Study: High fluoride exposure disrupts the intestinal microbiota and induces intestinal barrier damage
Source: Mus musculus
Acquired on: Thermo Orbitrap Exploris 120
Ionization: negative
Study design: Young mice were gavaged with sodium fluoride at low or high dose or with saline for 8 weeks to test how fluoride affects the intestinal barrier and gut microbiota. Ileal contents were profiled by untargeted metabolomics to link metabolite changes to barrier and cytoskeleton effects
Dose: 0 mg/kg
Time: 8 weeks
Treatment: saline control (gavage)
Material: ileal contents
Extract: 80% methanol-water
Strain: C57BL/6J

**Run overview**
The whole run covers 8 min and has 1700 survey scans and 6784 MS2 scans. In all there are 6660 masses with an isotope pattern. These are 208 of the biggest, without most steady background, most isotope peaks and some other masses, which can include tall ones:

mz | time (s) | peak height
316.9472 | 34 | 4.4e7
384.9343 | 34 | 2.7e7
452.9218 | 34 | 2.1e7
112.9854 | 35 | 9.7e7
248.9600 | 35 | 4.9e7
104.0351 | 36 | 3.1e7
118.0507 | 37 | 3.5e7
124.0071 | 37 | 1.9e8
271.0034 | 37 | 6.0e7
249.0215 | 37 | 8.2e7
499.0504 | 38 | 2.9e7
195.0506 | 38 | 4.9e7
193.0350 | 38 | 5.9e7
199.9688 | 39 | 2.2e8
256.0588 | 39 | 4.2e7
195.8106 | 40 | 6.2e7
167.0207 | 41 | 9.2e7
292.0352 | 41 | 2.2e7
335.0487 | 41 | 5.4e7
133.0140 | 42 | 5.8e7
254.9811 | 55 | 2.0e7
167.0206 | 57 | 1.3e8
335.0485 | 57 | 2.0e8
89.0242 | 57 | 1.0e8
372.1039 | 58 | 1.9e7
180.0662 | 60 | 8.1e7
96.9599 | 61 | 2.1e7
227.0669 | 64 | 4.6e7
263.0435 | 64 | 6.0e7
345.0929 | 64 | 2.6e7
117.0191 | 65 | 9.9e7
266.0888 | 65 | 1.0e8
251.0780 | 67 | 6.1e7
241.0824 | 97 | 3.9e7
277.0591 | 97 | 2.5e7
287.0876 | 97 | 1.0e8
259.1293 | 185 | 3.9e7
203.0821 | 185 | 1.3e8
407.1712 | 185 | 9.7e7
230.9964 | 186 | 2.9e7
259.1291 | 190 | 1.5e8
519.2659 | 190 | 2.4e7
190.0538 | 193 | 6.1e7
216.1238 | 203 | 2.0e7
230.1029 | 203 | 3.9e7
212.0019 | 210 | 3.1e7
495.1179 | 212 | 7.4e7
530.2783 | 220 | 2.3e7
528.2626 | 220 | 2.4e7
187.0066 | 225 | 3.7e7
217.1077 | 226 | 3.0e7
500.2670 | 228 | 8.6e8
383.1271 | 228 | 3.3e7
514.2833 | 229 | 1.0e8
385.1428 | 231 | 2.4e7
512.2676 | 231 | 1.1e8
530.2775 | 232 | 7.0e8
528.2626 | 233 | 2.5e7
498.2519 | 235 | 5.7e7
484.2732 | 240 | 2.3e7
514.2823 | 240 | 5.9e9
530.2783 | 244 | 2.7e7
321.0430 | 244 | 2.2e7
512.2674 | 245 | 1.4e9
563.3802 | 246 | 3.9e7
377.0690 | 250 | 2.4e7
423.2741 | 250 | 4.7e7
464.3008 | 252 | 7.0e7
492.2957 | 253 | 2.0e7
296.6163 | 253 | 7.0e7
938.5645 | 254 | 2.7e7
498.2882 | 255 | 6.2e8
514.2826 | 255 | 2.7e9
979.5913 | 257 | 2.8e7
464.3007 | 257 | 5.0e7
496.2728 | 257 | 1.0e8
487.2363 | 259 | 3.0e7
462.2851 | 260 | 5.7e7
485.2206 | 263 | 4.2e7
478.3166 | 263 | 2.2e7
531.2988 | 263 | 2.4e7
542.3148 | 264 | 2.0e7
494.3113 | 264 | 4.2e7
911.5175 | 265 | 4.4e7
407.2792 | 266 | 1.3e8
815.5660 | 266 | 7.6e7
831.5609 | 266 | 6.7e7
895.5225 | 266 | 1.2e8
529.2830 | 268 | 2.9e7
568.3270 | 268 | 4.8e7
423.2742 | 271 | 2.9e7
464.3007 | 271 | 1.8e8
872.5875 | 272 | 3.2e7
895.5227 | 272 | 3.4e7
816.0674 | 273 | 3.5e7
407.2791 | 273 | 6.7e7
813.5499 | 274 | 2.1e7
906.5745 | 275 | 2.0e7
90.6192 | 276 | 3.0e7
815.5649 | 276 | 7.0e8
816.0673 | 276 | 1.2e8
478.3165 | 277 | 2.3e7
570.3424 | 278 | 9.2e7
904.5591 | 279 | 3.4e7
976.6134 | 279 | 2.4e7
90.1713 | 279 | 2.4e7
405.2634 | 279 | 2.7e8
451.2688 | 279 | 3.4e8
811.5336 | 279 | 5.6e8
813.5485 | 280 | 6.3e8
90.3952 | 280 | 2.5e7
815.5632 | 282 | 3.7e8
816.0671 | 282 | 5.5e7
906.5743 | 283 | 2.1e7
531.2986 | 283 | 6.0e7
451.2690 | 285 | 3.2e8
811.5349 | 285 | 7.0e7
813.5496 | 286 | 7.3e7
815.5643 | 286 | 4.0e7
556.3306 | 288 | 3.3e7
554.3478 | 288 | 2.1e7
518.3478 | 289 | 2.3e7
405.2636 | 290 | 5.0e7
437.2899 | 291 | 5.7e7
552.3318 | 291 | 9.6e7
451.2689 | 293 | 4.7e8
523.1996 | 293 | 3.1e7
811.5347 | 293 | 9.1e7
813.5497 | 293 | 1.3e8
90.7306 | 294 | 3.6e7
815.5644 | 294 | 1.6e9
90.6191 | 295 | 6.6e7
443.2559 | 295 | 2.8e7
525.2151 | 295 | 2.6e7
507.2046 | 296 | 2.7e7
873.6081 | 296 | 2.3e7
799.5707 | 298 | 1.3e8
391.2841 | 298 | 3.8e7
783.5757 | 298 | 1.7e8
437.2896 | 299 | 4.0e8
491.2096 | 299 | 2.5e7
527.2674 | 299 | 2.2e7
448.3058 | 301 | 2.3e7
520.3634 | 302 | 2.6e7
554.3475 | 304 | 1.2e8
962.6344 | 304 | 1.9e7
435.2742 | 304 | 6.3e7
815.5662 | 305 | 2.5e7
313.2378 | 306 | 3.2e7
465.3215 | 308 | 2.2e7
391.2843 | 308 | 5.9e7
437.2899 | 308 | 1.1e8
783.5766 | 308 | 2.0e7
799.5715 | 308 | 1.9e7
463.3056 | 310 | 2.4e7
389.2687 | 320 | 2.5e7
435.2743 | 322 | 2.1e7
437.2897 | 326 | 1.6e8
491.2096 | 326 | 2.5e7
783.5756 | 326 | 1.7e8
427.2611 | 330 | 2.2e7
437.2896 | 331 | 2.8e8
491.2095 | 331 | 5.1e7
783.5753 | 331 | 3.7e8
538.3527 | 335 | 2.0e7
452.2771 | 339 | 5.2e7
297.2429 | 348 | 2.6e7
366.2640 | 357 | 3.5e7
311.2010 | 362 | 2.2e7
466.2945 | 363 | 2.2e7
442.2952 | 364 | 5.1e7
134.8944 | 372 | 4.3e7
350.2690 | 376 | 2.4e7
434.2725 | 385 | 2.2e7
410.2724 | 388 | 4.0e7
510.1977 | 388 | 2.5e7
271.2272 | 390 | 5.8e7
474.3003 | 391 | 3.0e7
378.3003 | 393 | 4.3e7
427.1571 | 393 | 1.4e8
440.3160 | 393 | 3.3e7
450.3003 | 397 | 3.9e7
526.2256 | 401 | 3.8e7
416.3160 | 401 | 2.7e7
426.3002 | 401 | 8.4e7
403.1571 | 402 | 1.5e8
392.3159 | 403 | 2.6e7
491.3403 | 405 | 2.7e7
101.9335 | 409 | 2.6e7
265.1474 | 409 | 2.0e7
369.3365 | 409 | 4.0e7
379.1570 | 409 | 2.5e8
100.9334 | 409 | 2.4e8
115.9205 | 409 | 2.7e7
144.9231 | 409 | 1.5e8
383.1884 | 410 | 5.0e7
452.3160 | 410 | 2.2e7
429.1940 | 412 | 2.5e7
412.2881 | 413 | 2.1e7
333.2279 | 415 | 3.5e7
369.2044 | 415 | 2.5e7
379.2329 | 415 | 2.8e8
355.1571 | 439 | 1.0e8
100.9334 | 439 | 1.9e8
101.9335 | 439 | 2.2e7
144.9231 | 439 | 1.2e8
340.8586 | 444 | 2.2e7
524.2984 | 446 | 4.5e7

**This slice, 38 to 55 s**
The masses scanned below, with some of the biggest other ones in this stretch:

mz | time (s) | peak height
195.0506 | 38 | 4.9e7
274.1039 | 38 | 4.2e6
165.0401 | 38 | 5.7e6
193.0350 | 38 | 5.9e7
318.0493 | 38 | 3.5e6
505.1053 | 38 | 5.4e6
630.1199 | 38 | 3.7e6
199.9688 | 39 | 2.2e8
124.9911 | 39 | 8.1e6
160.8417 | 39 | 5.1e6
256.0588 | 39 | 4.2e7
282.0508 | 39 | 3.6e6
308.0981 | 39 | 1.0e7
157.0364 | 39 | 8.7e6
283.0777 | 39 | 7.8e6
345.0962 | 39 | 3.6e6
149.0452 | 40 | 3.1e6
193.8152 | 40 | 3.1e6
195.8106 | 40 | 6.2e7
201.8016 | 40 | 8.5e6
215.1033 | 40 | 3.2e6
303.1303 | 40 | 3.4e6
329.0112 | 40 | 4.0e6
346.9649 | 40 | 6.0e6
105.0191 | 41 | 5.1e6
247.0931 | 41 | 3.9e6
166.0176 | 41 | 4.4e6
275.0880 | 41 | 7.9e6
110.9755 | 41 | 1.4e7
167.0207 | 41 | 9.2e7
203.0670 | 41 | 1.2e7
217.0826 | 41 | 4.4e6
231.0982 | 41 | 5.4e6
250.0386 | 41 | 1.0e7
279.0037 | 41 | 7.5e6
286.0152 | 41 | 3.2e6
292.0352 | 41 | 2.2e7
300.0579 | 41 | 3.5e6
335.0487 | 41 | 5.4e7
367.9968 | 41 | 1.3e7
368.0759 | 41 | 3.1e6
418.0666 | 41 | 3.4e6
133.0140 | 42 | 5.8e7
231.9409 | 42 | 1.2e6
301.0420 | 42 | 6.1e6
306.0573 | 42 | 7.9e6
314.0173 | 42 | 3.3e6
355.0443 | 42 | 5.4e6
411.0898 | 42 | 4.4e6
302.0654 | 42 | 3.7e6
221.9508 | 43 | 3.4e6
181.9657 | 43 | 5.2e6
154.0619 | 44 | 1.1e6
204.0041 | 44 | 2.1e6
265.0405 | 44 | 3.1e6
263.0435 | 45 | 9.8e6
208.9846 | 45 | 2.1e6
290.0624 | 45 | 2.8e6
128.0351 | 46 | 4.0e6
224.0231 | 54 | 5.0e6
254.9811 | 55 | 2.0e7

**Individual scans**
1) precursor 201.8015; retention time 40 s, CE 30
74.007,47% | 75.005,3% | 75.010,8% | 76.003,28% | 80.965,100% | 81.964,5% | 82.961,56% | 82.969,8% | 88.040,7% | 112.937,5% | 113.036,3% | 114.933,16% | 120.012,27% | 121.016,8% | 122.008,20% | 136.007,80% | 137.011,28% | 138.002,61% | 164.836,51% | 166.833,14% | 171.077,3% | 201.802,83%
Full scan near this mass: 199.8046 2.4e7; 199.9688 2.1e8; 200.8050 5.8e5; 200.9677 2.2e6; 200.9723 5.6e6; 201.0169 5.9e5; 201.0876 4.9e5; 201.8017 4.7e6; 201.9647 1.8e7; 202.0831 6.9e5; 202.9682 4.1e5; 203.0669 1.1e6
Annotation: Reads as inorganic or metal-containing ion. This scan alone may not settle the call. Estimated probability 0.78. The spectrum may be mixed.

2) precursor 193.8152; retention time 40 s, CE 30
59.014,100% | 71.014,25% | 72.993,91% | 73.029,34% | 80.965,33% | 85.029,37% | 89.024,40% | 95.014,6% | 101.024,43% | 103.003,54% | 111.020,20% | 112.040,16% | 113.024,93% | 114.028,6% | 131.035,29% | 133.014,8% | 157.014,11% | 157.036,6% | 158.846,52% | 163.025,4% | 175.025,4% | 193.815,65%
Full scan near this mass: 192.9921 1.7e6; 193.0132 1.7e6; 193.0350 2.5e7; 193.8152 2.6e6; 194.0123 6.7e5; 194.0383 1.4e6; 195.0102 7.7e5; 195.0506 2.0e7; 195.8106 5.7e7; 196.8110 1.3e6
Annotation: No confident formula. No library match. The spectrum may be mixed.

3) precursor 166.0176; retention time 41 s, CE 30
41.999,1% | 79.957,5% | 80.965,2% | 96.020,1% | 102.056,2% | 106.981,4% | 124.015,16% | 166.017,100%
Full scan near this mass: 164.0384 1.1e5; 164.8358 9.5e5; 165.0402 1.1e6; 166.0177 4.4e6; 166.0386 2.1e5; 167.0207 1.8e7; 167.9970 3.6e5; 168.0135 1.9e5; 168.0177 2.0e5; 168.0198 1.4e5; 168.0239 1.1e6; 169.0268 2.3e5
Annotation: No confident formula. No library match.

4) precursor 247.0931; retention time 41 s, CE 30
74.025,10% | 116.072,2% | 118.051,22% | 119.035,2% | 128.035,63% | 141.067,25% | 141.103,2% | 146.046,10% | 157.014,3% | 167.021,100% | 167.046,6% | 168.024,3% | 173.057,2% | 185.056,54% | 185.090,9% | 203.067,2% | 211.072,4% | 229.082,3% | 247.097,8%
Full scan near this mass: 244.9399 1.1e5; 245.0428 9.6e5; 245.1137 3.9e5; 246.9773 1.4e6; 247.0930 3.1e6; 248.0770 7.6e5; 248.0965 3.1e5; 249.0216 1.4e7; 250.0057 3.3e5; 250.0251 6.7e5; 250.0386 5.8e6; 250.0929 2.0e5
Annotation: The ion is C9H15N2O6-. Estimated probability 1.00. Likely class: Carboxylic acids and derivatives.
Annotated peaks:
  211.072: C9H11N2O4- (2 H2O lost)
  185.056: C7H9N2O4- (C2H6O2 lost)
  167.046: C7H7N2O3-
  146.046: C5H8NO4-
  141.067: C6H9N2O2-
  128.035: C5H6NO3-
  118.051: C4H8NO3-
  74.025: C2H4NO2-

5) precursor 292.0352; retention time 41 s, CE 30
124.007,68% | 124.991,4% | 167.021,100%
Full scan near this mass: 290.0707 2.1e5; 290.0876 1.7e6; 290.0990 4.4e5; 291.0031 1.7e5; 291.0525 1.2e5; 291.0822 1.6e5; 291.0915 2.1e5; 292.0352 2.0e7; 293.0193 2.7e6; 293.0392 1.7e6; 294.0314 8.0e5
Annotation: The ion is C8H16Cl2NO6-. This ion alone may not settle the call.

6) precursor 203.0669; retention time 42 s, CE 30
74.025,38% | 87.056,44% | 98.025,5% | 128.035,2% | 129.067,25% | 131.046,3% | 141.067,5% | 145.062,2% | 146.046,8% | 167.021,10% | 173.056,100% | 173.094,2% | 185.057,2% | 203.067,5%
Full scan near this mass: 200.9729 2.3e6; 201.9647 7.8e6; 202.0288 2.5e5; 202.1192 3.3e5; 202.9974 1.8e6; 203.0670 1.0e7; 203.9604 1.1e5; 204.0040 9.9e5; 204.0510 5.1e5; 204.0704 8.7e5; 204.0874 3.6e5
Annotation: [M-H]- of C7H12N2O5; a weak lead is 2-[[(2S)-2-acetamido-3-hydroxypropanoyl]amino]acetic acid, CC(=O)NC(CO)C(=O)NCC(=O)O or something close to it. Estimated probability 0.53. Likely class: Carboxylic acids and derivatives.
Annotated peaks:
  203.067: C7H11N2O5- (precursor)
  173.056: C6H9N2O4- (CH2O lost)
  146.046: C5H8NO4- (C2H3NO lost)
  141.067: C6H9N2O2- (CH2O3 lost)
  129.067: C5H9N2O2- (C2H2O3 lost)
  98.025: C4H4NO2-
  87.056: C3H7N2O-
  74.025: C2H4NO2-

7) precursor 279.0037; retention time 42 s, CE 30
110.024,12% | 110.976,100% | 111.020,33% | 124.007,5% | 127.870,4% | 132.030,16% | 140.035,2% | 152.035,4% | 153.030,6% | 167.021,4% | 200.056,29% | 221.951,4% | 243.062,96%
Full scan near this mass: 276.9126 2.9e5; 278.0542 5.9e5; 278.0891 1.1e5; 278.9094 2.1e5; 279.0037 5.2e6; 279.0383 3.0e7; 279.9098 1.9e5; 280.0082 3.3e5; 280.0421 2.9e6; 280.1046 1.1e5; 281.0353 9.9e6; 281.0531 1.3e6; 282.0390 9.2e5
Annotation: No confident formula. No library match. The spectrum may be mixed.

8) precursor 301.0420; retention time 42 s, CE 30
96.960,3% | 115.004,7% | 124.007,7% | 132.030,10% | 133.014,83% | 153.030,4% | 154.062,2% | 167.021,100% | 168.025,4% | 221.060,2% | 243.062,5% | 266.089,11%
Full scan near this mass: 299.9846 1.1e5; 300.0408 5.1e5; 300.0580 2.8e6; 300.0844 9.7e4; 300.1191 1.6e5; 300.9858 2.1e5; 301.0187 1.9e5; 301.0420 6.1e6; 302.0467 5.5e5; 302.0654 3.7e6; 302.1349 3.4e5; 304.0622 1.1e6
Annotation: Tentative composition C8H14NO9S-. The selected precursor is its M+1 isotope peak.

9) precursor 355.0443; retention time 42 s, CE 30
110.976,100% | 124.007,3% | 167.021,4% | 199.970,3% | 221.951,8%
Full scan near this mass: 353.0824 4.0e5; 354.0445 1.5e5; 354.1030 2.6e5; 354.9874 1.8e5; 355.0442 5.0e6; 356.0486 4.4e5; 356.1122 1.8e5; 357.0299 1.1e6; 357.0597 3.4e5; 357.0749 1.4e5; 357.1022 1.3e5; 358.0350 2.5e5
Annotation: Reads as inorganic or metal-containing ion. Estimated probability 0.65.

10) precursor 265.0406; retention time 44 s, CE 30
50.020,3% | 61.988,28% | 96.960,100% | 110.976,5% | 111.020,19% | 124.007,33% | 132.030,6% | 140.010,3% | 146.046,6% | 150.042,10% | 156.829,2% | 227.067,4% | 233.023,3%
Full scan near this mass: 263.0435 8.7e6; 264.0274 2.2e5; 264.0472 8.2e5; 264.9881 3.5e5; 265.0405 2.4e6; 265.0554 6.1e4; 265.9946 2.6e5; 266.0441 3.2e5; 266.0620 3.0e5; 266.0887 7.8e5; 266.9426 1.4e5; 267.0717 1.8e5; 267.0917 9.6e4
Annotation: The ion is C9H12ClN2O5-. The selected precursor is its M+2 isotope peak.

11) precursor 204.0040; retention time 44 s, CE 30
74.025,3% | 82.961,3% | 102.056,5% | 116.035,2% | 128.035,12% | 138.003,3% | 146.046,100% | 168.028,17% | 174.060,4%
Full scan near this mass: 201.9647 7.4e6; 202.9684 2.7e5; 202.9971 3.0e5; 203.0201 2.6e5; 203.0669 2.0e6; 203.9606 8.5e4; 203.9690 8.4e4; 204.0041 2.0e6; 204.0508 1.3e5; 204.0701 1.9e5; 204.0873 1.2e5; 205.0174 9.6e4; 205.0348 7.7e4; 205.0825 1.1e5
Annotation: Losses from the precursor: HCl to 168.028. No confident formula. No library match.

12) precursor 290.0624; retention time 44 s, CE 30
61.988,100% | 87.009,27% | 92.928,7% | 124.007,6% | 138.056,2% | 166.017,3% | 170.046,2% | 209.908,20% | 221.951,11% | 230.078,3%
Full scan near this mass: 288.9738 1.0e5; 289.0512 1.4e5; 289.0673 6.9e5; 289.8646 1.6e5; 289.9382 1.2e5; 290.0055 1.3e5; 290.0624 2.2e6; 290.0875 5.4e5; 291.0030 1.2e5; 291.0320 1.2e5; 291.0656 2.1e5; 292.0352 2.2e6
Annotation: Tentative formulas, best first: C9H12N3O8- 0.81. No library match.

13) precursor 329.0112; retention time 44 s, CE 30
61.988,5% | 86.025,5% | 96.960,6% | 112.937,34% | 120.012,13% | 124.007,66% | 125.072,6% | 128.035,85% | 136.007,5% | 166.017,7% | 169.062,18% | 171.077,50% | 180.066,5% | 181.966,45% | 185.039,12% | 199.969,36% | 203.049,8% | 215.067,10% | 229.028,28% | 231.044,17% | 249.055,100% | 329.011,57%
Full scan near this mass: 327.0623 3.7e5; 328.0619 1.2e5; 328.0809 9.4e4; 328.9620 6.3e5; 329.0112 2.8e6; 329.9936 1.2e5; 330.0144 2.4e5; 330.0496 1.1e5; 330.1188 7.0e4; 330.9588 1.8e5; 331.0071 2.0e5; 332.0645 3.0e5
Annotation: C8H13N2O8S2-; most likely C8H14N2O8S2 as [M-H]-. No structure assigned. Estimated probability 0.99. Likely class: Carboxylic acids and derivatives.
Annotated peaks:
  329.011: C8H13N2O8S2- (precursor)
  249.055: C8H13N2O5S- (SO3 lost)
  231.044: C8H11N2O4S- (H2O4S lost)
  229.028: C8H9N2O4S-
  215.067: C8H11N2O5-
  203.049: C7H11N2O3S-
  199.969: C3H6NO5S2-
  185.039: C7H9N2O2S-
  171.077: C7H11N2O3-
  169.062: C7H9N2O3-
  166.017: C4H8NO4S-
  136.007: C3H6NO3S-
  128.035: C5H6NO3-
  125.072: C6H9N2O-
  124.007: C2H6NO3S-
  120.012: C3H6NO2S-
  112.937: HO3S2-
  96.960: HO4S-
  86.025: C3H4NO2-
Possible structures for C8H14N2O8S2 [M-H]- (probability):
  NC(CCC(=O)NC(CSS(=O)(=O)O)C(=O)O)C(=O)O (in silico) (22%)
  NC(CSS(=O)(=O)O)C(=O)NC(CCC(=O)O)C(=O)O (3%)
  something else (75%)

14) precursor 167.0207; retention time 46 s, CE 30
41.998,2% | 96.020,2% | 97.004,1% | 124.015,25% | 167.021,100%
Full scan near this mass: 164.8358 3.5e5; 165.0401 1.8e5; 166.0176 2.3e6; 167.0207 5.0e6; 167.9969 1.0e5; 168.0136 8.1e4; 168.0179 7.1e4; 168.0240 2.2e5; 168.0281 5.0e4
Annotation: The ion is C5H3N4O3-. Estimated probability 1.00. Likely class: Imidazopyrimidines.
Annotated peaks:
  167.021: C5H3N4O3- (precursor)
  124.015: C4H2N3O2- (HNCO lost)
  96.020: C3H2N3O- (C2HNO2 lost)
  41.998: CNO-

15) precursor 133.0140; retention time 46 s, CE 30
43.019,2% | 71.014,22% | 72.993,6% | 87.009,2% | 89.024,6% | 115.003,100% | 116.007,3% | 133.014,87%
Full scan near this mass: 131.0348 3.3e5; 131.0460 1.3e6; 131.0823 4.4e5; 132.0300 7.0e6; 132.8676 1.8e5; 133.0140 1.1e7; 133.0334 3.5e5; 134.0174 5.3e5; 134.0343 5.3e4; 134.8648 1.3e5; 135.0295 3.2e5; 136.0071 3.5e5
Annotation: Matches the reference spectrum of Malic acid. Formula C4H6O5, ion [M-H]-, structure O=C(O)CC(O)C(=O)O.
Annotated peaks:
  133.014: C4H5O5- (precursor)
  115.003: C4H3O4- (H2O lost)
  89.024: C3H5O3- (CO2 lost)
  87.009: C3H3O3- (CH2O2 lost)
  72.993: C2HO3- (C2H4O2 lost)
  71.014: C3H3O2- (CH2O3 lost)
  43.019: C2H3O- (C2H2O4 lost)

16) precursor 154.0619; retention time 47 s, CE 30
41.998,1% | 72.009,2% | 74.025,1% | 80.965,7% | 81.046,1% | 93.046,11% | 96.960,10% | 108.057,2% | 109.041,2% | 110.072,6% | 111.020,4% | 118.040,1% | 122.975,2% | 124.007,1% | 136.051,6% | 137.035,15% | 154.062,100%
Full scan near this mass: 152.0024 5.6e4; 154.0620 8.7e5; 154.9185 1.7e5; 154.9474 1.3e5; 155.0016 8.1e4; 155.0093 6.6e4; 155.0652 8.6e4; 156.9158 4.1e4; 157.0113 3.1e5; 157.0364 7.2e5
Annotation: The ion is C6H8N3O2-. Estimated probability 1.00.
Annotated peaks:
  154.062: C6H8N3O2- (precursor)
  137.035: C6H5N2O2- (NH3 lost)
  136.051: C6H6N3O- (H2O lost)
  118.040: C6H4N3- (2 H2O lost)
  111.020: C4H3N2O2- (C2H5N lost)
  110.072: C5H8N3- (CO2 lost)
  109.041: C5H5N2O- (CH3NO lost)
  108.057: C5H6N3- (CH2O2 lost)
  93.046: C5H5N2- (CH3NO2 lost)
  81.046: C4H5N2- (C2H3NO2 lost)
  74.025: C2H4NO2- (C4H4N2 lost)
  72.009: C2H2NO2- (C4H6N2 lost)
  41.998: CNO-

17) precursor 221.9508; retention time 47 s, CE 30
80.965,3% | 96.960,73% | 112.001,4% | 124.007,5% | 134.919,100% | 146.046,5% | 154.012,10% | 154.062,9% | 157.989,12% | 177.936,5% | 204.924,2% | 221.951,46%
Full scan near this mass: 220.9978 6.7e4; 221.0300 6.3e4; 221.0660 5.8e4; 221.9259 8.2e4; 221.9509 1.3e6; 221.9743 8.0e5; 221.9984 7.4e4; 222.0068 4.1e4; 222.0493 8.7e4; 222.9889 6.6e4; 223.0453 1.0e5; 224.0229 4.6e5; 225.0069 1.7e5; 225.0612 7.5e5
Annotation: Reads as inorganic or metal-containing ion. Estimated probability 0.80.

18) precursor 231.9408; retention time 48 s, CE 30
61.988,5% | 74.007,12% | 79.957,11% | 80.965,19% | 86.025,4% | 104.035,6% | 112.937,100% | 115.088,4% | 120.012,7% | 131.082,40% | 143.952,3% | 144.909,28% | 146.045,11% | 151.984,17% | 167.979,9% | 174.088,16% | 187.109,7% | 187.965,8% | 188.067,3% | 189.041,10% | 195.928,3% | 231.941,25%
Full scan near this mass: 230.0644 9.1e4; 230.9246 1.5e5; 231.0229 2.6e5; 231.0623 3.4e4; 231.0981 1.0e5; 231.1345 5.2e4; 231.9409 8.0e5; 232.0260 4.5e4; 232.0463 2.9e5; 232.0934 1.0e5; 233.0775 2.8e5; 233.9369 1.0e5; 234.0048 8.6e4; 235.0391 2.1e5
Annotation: [M-H]- of C3H7NO5S3; a weak lead is 3-(Sulfodisulfanyl)-alanine, NC(CSSS(=O)(=O)O)C(=O)O or something close to it. Estimated probability 0.50. Likely class: Carboxylic acids and derivatives.
Annotated peaks:
  231.941: C3H6NO5S3- (precursor)
  167.979: C3H6NO3S2- (O2S lost)
  151.984: C3H6NO2S2- (SO3 lost)
  144.909: HO3S3- (C3H5NO2 lost)
  120.012: C3H6NO2S-
  112.937: HO3S2-
  104.035: C3H6NO3-
  86.025: C3H4NO2-
  80.965: HO3S-
  74.007: C2H4NS-
Possible structures for C3H7NO5S3 [M-H]- (probability):
  3-(Sulfodisulfanyl)-alanine, NC(CSSS(=O)(=O)O)C(=O)O (40%)
  something else (60%)

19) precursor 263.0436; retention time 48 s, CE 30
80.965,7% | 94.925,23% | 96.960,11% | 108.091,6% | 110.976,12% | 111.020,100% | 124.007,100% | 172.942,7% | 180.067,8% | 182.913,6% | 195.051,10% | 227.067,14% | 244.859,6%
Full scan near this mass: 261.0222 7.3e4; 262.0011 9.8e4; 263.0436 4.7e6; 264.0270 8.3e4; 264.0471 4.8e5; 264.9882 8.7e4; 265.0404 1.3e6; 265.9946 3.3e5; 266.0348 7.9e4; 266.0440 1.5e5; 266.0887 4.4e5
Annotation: The ion is C9H12ClN2O5-.

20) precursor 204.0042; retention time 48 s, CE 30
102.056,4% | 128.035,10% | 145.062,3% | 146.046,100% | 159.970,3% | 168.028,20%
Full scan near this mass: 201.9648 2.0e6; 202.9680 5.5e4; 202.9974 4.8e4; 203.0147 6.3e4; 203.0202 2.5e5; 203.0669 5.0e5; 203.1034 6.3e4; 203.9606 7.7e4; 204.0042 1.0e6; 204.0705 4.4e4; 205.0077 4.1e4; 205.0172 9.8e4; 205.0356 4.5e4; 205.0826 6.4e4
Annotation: Losses from the precursor: HCl to 168.028. No confident formula. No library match.

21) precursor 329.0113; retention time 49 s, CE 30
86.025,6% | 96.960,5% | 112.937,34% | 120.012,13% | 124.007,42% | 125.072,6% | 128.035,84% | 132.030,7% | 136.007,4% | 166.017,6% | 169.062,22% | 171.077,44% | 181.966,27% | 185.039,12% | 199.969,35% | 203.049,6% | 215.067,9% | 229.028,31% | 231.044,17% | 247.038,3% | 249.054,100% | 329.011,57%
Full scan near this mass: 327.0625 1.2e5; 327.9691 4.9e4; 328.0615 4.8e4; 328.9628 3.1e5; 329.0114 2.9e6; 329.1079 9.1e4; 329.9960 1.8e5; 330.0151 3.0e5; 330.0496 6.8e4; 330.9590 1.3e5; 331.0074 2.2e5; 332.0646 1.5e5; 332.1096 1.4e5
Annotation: C8H13N2O8S2-; most likely C8H14N2O8S2 as [M-H]-. No structure assigned. Estimated probability 1.00. Likely class: Carboxylic acids and derivatives.
Annotated peaks:
  329.011: C8H13N2O8S2- (precursor)
  249.054: C8H13N2O5S- (SO3 lost)
  231.044: C8H11N2O4S- (H2O4S lost)
  229.028: C8H9N2O4S-
  215.067: C8H11N2O5-
  203.049: C7H11N2O3S-
  199.969: C3H6NO5S2-
  185.039: C7H9N2O2S-
  171.077: C7H11N2O3-
  169.062: C7H9N2O3-
  166.017: C4H8NO4S-
  132.030: C4H6NO4-
  128.035: C5H6NO3-
  125.072: C6H9N2O-
  124.007: C2H6NO3S-
  120.012: C3H6NO2S-
  112.937: HO3S2-
  96.960: HO4S-
  86.025: C3H4NO2-
Possible structures for C8H14N2O8S2 [M-H]- (probability):
  NC(CCC(=O)NC(CSS(=O)(=O)O)C(=O)O)C(=O)O (in silico) (22%)
  NC(CSS(=O)(=O)O)C(=O)NC(CCC(=O)O)C(=O)O (3%)
  something else (75%)

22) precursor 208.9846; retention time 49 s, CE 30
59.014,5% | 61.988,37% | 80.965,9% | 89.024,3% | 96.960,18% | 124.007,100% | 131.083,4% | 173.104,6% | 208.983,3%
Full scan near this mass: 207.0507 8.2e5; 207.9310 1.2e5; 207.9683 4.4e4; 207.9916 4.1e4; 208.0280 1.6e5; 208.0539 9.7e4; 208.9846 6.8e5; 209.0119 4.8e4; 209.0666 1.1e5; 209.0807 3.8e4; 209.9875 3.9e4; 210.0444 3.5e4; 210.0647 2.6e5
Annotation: No confident formula. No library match.

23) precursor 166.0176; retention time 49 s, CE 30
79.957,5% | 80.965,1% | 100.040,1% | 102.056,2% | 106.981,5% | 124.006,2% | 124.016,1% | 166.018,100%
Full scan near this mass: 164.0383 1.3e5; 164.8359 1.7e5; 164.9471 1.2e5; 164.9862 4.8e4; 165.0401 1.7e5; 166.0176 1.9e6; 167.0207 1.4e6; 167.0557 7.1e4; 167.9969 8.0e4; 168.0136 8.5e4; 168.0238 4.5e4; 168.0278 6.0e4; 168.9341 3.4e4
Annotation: Losses from the precursor: C2H2O to 124.006. No confident formula. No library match.

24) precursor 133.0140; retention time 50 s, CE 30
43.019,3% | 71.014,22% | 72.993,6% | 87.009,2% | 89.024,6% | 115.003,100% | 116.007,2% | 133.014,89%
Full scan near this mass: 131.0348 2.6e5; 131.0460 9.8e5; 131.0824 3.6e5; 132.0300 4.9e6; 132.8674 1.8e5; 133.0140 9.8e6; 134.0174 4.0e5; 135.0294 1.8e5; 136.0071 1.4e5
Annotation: C4H6O5, seen as [M-H]-. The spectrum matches Malic acid, OC(=O)C(O)CC(=O)O (MSI level 2). (Organic acids and derivatives / Hydroxy acids and derivatives).
Annotated peaks:
  133.014: C4H5O5- (precursor)
  115.003: C4H3O4- (H2O lost)
  89.024: C3H5O3- (CO2 lost)
  87.009: C3H3O3- (CH2O2 lost)
  72.993: C2HO3- (C2H4O2 lost)
  71.014: C3H3O2- (CH2O3 lost)
  43.019: C2H3O- (C2H2O4 lost)

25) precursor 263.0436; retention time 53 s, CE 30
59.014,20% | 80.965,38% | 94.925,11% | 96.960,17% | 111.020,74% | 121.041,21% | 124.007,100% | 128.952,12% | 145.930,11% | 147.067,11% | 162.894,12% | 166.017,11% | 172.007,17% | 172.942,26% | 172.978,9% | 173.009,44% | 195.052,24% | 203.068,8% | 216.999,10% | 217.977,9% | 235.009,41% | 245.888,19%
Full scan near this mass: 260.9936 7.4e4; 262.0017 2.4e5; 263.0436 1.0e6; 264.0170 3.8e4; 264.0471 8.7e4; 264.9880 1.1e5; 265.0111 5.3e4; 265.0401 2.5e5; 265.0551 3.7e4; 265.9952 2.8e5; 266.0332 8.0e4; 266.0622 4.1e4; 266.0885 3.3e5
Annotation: The ion is C9H12ClN2O5-.

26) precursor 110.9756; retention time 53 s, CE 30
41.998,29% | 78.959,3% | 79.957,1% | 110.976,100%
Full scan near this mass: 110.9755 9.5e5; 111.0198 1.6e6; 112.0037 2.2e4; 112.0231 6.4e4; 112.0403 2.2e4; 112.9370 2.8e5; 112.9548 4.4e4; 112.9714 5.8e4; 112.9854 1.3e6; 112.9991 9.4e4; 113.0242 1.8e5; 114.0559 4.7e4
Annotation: The ion is CH3O4S-. The spectrum may be mixed.

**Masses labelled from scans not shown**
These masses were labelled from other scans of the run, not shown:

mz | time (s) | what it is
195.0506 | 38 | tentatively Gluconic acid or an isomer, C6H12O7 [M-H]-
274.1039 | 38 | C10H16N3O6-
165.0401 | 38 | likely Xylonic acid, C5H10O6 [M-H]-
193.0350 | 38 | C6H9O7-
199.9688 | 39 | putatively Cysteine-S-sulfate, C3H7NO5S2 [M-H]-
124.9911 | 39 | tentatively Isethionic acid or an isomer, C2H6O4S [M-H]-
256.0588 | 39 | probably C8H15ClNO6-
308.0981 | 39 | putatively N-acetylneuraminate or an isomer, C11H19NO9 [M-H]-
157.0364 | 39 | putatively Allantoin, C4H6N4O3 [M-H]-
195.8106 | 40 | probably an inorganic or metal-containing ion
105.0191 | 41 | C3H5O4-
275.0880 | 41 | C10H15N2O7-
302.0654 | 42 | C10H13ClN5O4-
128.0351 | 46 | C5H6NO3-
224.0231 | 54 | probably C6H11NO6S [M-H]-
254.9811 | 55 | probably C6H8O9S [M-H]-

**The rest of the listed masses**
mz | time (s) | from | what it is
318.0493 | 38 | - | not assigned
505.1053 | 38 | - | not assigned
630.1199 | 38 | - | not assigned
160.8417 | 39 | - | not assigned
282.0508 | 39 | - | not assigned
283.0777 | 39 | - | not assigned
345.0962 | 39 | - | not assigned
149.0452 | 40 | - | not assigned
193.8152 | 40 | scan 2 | not assigned
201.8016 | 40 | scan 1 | probably an inorganic or metal-containing ion
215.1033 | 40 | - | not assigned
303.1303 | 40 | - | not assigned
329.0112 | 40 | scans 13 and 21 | probably C8H14N2O8S2 [M-H]-
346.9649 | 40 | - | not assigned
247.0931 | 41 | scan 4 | C9H15N2O6-
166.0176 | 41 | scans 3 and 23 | not assigned
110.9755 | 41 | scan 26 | probably CH3O4S- (the spectrum may be mixed)
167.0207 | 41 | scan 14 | C5H3N4O3-
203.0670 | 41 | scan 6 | tentatively 2-[[(2S)-2-acetamido-3-hydroxypropanoyl]amino]acetic acid or an isomer, C7H12N2O5 [M-H]-
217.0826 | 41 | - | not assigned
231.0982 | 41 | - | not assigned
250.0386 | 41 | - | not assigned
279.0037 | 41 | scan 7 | not assigned
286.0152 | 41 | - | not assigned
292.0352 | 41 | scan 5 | probably C8H16Cl2NO6-
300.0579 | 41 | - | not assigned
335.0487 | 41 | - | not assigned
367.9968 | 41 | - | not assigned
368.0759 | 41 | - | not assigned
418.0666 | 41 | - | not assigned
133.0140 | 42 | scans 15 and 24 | putatively Malic acid, C4H6O5 [M-H]-
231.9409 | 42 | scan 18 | tentatively 3-(Sulfodisulfanyl)-alanine or an isomer, C3H7NO5S3 [M-H]-
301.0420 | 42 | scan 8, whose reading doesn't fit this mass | not assigned
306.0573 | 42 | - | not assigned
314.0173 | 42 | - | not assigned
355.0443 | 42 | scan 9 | probably an inorganic or metal-containing ion
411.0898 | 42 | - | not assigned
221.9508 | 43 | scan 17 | probably an inorganic or metal-containing ion
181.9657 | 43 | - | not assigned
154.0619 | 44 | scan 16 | C6H8N3O2-
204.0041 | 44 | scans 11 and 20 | not assigned
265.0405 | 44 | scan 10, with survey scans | probably an isotope peak of 263.0435
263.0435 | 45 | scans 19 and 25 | probably C9H12ClN2O5-
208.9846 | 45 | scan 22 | not assigned
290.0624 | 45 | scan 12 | not assigned